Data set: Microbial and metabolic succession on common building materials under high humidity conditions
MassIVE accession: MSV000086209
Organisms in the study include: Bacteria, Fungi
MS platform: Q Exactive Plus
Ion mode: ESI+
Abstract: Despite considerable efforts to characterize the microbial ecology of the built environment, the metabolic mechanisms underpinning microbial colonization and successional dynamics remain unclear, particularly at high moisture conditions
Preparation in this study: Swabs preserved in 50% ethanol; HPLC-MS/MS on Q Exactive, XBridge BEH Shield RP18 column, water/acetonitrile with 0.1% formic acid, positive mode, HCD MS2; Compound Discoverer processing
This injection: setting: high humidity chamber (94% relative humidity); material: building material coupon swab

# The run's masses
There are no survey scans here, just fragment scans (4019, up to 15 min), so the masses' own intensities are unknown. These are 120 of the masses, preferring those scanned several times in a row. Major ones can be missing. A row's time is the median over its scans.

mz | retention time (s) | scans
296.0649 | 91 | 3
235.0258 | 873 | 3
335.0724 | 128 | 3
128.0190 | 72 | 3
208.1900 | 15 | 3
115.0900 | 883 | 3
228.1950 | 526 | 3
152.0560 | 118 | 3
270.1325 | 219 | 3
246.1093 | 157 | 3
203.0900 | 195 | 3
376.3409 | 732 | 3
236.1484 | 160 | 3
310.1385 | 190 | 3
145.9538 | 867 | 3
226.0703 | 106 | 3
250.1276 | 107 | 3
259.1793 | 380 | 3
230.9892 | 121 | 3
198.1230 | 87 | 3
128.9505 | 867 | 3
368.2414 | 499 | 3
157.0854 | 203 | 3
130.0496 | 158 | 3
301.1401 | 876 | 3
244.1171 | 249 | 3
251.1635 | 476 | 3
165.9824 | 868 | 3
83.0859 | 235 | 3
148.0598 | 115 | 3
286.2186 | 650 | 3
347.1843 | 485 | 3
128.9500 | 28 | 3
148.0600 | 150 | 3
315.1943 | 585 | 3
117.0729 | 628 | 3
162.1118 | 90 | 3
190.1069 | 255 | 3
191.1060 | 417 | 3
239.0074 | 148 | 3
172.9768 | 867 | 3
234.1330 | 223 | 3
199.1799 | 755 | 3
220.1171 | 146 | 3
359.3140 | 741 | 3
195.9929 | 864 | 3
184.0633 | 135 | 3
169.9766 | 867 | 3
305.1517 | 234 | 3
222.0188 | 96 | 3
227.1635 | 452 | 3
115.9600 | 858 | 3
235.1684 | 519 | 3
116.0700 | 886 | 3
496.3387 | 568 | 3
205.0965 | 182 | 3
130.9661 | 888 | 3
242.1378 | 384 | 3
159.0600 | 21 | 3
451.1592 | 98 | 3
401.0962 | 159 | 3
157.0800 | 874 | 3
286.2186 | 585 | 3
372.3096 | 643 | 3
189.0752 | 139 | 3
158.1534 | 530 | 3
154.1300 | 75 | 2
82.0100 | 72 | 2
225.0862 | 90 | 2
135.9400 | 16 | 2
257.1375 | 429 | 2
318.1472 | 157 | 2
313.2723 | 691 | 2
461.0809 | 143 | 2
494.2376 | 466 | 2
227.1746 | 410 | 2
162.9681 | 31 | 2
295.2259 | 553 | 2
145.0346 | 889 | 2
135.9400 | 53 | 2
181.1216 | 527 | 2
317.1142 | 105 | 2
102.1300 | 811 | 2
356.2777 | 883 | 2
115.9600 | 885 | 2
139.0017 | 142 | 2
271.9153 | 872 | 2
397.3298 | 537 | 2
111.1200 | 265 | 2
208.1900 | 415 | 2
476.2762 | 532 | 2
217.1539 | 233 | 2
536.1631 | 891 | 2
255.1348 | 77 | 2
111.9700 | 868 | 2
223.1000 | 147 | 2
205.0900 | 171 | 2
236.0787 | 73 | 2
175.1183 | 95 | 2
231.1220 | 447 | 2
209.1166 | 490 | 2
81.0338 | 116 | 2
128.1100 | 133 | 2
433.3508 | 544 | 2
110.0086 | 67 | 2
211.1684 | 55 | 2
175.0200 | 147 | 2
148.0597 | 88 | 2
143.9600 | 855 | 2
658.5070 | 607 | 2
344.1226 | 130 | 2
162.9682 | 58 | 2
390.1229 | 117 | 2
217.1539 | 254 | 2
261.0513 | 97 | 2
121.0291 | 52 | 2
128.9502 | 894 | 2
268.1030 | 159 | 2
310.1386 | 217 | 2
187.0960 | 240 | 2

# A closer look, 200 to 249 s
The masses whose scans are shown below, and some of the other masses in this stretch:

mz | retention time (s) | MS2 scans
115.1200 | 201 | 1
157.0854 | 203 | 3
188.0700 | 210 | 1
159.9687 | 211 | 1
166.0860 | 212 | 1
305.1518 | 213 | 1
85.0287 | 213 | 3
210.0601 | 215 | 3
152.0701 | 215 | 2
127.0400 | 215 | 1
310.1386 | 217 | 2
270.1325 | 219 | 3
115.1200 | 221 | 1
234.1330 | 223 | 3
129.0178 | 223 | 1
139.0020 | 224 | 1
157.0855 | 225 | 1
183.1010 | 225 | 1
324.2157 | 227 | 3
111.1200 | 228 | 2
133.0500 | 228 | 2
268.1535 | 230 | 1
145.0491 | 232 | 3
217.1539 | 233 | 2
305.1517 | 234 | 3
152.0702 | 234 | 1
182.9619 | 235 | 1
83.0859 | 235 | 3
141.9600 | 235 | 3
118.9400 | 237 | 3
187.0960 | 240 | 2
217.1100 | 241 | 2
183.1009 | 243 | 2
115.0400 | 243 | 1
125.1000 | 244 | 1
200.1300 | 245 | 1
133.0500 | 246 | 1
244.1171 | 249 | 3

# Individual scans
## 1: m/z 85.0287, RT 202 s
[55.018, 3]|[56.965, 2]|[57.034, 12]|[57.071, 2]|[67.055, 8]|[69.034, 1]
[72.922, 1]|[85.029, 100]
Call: Precursor loses CO to 57.034, CH2O to 55.018. Assigned product ions: 57.034 C3H5O+, 55.018 C3H3O+. Ion C4H5O2+, likely [M+H]+ of C4H4O2; structure open. (p = 0.81)

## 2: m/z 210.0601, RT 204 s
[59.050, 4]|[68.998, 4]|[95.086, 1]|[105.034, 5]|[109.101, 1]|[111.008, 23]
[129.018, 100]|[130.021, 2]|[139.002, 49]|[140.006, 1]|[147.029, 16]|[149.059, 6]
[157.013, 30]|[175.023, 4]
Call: Fragment formulas: 157.013 C6H5O5+, 147.029 C5H7O5+, 129.018 C5H5O4+, 111.008 C5H3O3+. [M+NH4]+ of Citric acid (C6H8O7); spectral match. O=C(O)CC(O)(CC(=O)O)C(=O)O. (Organic acids and derivatives / Carboxylic acids and derivatives)

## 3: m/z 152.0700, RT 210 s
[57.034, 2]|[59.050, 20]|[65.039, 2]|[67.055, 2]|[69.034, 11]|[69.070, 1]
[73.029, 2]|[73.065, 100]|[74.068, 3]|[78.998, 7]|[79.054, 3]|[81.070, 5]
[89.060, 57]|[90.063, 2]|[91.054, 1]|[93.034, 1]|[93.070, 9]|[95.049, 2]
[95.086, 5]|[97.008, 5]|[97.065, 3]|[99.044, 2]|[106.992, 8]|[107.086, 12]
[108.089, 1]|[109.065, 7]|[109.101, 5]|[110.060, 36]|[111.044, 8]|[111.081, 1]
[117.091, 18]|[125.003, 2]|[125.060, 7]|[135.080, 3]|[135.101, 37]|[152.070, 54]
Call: Precursor loses C2H2O to 110.060. Peaks explained: 110.060 C6H8NO+, 69.034 C4H5O+, 59.050 C3H7O+. Composition C8H10NO2+; not identified further.

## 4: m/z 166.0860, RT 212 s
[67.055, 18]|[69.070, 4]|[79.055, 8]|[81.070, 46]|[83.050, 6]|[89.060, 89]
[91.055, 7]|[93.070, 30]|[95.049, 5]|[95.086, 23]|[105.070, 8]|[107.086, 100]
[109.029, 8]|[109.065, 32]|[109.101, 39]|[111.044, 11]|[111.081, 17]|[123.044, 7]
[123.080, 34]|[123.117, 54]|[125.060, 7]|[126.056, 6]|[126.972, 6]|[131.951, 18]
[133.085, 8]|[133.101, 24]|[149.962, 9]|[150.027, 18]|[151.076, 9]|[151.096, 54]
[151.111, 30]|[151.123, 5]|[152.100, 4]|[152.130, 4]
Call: Composition C9H12NO2+; not identified further. (p = 0.99)

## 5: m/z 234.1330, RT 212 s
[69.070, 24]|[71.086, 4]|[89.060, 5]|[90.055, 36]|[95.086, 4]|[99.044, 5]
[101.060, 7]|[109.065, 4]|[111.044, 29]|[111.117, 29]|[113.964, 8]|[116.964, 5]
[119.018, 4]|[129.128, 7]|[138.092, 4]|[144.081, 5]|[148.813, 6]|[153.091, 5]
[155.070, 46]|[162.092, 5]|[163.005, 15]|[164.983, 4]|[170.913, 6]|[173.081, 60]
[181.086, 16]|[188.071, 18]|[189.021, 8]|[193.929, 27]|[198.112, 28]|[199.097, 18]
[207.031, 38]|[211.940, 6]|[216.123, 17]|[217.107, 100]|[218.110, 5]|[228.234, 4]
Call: Fragments: 217.107 C10H17O5+, 173.081 C8H13O4+, 155.070 C8H11O3+, 111.044 C6H7O2+. Composition C10H20NO5+; not identified further. (p = 0.98)

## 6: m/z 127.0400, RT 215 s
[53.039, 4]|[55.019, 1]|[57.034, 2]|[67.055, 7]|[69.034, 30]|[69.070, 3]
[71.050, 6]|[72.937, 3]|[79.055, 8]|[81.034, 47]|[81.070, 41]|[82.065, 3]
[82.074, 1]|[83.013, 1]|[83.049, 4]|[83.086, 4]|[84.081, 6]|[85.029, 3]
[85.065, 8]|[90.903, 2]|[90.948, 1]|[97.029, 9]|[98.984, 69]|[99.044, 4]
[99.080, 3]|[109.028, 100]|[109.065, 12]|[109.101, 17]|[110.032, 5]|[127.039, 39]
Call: Peaks explained: 109.028 C6H5O2+, 97.029 C5H5O2+, 83.049 C5H7O+, 81.034 C5H5O+, 71.050 C4H7O+, 69.034 C4H5O+. Composition C6H7O3+; not identified further. (p = 0.91)

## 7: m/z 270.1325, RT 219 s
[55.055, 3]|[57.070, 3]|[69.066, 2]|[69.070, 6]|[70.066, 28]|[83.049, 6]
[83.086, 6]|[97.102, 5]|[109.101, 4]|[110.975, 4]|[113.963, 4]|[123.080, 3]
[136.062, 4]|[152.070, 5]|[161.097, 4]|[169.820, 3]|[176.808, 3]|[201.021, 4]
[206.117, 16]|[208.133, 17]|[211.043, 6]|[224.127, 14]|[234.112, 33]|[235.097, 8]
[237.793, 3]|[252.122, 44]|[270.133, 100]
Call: Peaks explained: 252.122 C13H18NO4+, 234.112 C13H16NO3+. Composition C13H20NO5+; not identified further. (p = 0.99)

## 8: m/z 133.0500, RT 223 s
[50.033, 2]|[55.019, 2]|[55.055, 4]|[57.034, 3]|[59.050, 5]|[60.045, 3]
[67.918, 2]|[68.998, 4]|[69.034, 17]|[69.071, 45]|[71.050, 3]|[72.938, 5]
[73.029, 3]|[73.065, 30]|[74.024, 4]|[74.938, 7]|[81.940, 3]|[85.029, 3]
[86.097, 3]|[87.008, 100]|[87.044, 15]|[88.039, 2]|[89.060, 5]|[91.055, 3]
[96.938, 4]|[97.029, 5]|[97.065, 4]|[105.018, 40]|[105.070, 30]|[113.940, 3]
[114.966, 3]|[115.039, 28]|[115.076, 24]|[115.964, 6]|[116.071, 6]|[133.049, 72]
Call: Precursor loses H2O to 115.039, C2H4 to 105.018, C2H6O to 87.008, CH2O2 + H2O to 69.034. Fragment formulas: 105.018 C3H5O4+, 87.008 C3H3O3+. Ion C5H9O4+, likely [M+H]+ of C5H8O4; structure open. (p = 0.86)

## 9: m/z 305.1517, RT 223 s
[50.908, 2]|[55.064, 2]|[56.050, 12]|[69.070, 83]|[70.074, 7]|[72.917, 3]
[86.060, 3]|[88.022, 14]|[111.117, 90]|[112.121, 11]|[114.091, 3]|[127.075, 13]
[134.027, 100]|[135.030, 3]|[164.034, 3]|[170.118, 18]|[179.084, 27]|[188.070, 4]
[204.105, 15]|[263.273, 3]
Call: Assigned product ions: 134.027 C4H8NO2S+, 111.117 C8H15+. Best ion formula, uncertain: C13H25N2O4S+. (p = 0.56)

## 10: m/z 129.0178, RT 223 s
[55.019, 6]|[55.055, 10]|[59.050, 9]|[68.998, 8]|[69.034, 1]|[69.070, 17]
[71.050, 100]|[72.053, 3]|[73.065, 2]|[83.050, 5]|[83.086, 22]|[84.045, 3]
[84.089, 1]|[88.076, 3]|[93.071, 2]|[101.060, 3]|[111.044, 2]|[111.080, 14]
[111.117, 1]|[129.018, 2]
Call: Best ion formula, uncertain: C5H5O4+. A better scan would help confirm this. Some main peaks are unassigned, so the spectrum may be mixed.

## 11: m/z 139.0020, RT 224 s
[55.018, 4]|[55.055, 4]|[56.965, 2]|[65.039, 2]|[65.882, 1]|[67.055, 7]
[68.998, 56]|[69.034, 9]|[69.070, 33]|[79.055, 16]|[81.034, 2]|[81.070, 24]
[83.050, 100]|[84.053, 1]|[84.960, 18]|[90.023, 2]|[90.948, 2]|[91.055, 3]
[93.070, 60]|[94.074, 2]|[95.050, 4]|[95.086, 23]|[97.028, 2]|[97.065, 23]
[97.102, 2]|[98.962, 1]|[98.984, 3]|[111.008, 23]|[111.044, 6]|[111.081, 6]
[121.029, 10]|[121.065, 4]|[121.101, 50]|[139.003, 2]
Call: Precursor loses CO to 111.008. Best ion formula, uncertain: C6H3O4+. A better scan would help confirm this. Some main peaks are unassigned, so the spectrum may be mixed.

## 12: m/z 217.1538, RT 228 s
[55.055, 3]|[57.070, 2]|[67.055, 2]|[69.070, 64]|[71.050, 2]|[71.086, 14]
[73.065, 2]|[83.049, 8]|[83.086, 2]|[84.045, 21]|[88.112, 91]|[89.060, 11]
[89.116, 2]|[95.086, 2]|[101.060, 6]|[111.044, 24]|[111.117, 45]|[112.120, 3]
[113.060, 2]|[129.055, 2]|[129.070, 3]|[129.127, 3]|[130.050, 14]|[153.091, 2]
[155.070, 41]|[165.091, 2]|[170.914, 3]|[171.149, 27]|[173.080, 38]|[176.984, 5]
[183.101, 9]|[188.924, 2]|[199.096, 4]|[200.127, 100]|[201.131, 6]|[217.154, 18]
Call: Peaks explained: 200.127 C10H18NO3+, 111.117 C8H15+, 88.112 C5H14N+, 69.070 C5H9+. Ion C10H21N2O3+, likely [M+H]+ of C10H20N2O3; structure open. (p = 0.99). Class: Carboxylic acids and derivatives.
Structure candidates for C10H20N2O3 [M+H]+, most likely first:
2-amino-5-oxo-5-(pentylamino)pentanoic acid, CCCCCNC(=O)CCC(N)C(=O)O (0.13)
CC(C)CCNC(=O)CCC(N)C(=O)O (in silico) (0.03)
other (0.84)

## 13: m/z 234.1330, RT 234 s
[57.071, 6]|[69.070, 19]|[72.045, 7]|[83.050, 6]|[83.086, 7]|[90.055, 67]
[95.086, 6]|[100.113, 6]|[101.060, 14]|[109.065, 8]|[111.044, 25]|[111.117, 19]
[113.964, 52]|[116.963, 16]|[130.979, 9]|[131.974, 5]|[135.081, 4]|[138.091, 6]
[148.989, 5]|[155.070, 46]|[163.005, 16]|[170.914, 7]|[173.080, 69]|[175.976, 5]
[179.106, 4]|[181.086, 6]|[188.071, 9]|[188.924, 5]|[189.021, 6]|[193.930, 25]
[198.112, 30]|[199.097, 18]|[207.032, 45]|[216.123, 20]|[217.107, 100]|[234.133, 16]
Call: Precursor loses NH3 to 217.107, H2O to 216.123, H2O + NH3 to 199.097, 2 H2O to 198.112. Fragments: 217.107 C10H17O5+, 198.112 C10H16NO3+, 173.080 C8H13O4+, 155.070 C8H11O3+, 111.044 C6H7O2+, 90.055 C3H8NO2+. Ion C10H20NO5+, likely [M+H]+ of C10H19NO5; structure open. (p = 0.73)

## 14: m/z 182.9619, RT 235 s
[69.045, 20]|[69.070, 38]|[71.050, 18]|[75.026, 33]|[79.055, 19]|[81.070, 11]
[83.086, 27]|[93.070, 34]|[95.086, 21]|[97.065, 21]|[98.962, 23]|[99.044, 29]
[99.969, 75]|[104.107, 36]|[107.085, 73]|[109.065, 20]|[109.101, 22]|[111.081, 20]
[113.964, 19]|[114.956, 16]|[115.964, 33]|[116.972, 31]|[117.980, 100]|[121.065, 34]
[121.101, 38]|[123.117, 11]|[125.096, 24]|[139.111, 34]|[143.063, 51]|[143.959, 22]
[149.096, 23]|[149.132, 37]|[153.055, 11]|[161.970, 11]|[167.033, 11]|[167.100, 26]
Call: Not annotated.

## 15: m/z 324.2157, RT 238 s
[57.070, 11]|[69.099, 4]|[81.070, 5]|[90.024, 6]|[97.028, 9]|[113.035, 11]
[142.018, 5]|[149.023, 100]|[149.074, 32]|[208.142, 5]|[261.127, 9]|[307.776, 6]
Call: [M+NH4]+ of C18H26O4; a weak lead is Dipentyl phthalate, CCCCCOC(=O)c1ccccc1C(=O)OCCCCC or something close to it. (p = 0.57) Class: Benzene and substituted derivatives. A better scan would help confirm this.

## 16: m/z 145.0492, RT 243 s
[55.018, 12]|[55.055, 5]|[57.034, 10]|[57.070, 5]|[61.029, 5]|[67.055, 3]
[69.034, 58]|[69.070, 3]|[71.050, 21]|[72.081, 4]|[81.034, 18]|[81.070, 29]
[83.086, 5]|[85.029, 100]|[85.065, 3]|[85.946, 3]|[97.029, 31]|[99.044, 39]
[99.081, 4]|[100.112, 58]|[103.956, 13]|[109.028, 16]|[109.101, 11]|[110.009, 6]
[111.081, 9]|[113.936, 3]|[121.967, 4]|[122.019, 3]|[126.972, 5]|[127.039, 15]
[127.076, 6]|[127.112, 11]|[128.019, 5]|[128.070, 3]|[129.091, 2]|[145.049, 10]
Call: Composition C6H9O4+; not identified further. (p = 0.99)

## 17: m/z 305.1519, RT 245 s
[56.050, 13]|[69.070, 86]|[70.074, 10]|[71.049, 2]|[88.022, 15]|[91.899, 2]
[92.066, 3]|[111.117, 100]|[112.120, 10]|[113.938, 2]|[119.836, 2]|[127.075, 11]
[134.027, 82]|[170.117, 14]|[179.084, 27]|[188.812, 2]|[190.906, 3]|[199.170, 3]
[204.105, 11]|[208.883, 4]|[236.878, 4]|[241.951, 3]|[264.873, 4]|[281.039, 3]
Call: Peaks explained: 179.084 C6H15N2O2S+, 134.027 C4H8NO2S+, 111.117 C8H15+, 69.070 C5H9+. Best ion formula, uncertain: C13H25N2O4S+. (p = 0.56)

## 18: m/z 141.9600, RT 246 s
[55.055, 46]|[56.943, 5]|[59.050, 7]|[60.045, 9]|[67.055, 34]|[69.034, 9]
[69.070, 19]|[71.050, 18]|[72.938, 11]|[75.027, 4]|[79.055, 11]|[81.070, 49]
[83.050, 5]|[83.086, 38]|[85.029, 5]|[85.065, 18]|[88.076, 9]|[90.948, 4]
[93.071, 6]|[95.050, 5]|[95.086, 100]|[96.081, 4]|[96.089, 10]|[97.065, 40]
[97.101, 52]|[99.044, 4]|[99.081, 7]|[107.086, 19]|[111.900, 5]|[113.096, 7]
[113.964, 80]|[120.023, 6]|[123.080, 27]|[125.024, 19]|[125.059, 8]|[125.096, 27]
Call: Not annotated.

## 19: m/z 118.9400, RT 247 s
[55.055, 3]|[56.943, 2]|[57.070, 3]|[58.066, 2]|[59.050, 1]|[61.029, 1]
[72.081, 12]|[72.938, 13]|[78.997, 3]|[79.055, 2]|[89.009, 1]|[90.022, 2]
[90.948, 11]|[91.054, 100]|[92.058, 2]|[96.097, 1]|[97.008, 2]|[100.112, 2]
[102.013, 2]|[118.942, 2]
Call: Not annotated.

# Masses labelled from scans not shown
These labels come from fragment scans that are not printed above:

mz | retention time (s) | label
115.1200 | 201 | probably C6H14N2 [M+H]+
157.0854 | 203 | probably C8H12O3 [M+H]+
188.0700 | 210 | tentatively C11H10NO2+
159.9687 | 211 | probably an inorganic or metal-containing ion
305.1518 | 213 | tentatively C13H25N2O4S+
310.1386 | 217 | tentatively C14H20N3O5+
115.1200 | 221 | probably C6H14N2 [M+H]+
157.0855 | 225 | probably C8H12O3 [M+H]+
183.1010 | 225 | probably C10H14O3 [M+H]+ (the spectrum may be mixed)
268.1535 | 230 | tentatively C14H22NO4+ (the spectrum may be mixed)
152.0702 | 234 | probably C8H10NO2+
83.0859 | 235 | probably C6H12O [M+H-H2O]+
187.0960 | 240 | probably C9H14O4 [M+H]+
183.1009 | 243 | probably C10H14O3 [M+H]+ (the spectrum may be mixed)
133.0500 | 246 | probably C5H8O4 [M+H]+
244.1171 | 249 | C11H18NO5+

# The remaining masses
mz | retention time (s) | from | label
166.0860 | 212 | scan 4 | C9H12NO2+
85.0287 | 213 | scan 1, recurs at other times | probably C4H4O2 [M+H]+ (perhaps background, or a peak's tail)
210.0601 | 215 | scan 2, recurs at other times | putatively Citric acid, C6H8O7 [M+NH4]+ (perhaps background, or a peak's tail)
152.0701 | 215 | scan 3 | probably C8H10NO2+
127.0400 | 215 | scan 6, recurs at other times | C6H7O3+ (perhaps background, or a peak's tail)
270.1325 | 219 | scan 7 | C13H20NO5+
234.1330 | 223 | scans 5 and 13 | probably C10H19NO5 [M+H]+
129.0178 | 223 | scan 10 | tentatively C5H5O4+ (the spectrum may be mixed)
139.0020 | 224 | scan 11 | tentatively C6H3O4+ (the spectrum may be mixed)
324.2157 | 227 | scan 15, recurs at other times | tentatively Dipentyl phthalate or an isomer, C18H26O4 [M+NH4]+, usually a lab contaminant (perhaps background, or a peak's tail)
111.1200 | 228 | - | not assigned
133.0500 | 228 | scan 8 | probably C5H8O4 [M+H]+
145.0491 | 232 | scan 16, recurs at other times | C6H9O4+ (perhaps background, or a peak's tail)
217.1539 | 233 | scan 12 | probably C10H20N2O3 [M+H]+
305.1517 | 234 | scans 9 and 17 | tentatively C13H25N2O4S+
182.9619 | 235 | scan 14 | not assigned
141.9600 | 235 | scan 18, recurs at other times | not assigned (perhaps background, or a peak's tail)
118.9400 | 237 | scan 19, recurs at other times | not assigned (perhaps background, or a peak's tail)
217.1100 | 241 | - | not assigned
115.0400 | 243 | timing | probably [M+H-H2O]+ of the molecule that gives 133.0500 (C5H8O4)
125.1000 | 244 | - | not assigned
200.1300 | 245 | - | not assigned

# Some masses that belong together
- At 246 s, 2 masses probably come from one molecule, C5H8O4: 133.0500 [M+H]+ and 115.0400 [M+H-H2O]+.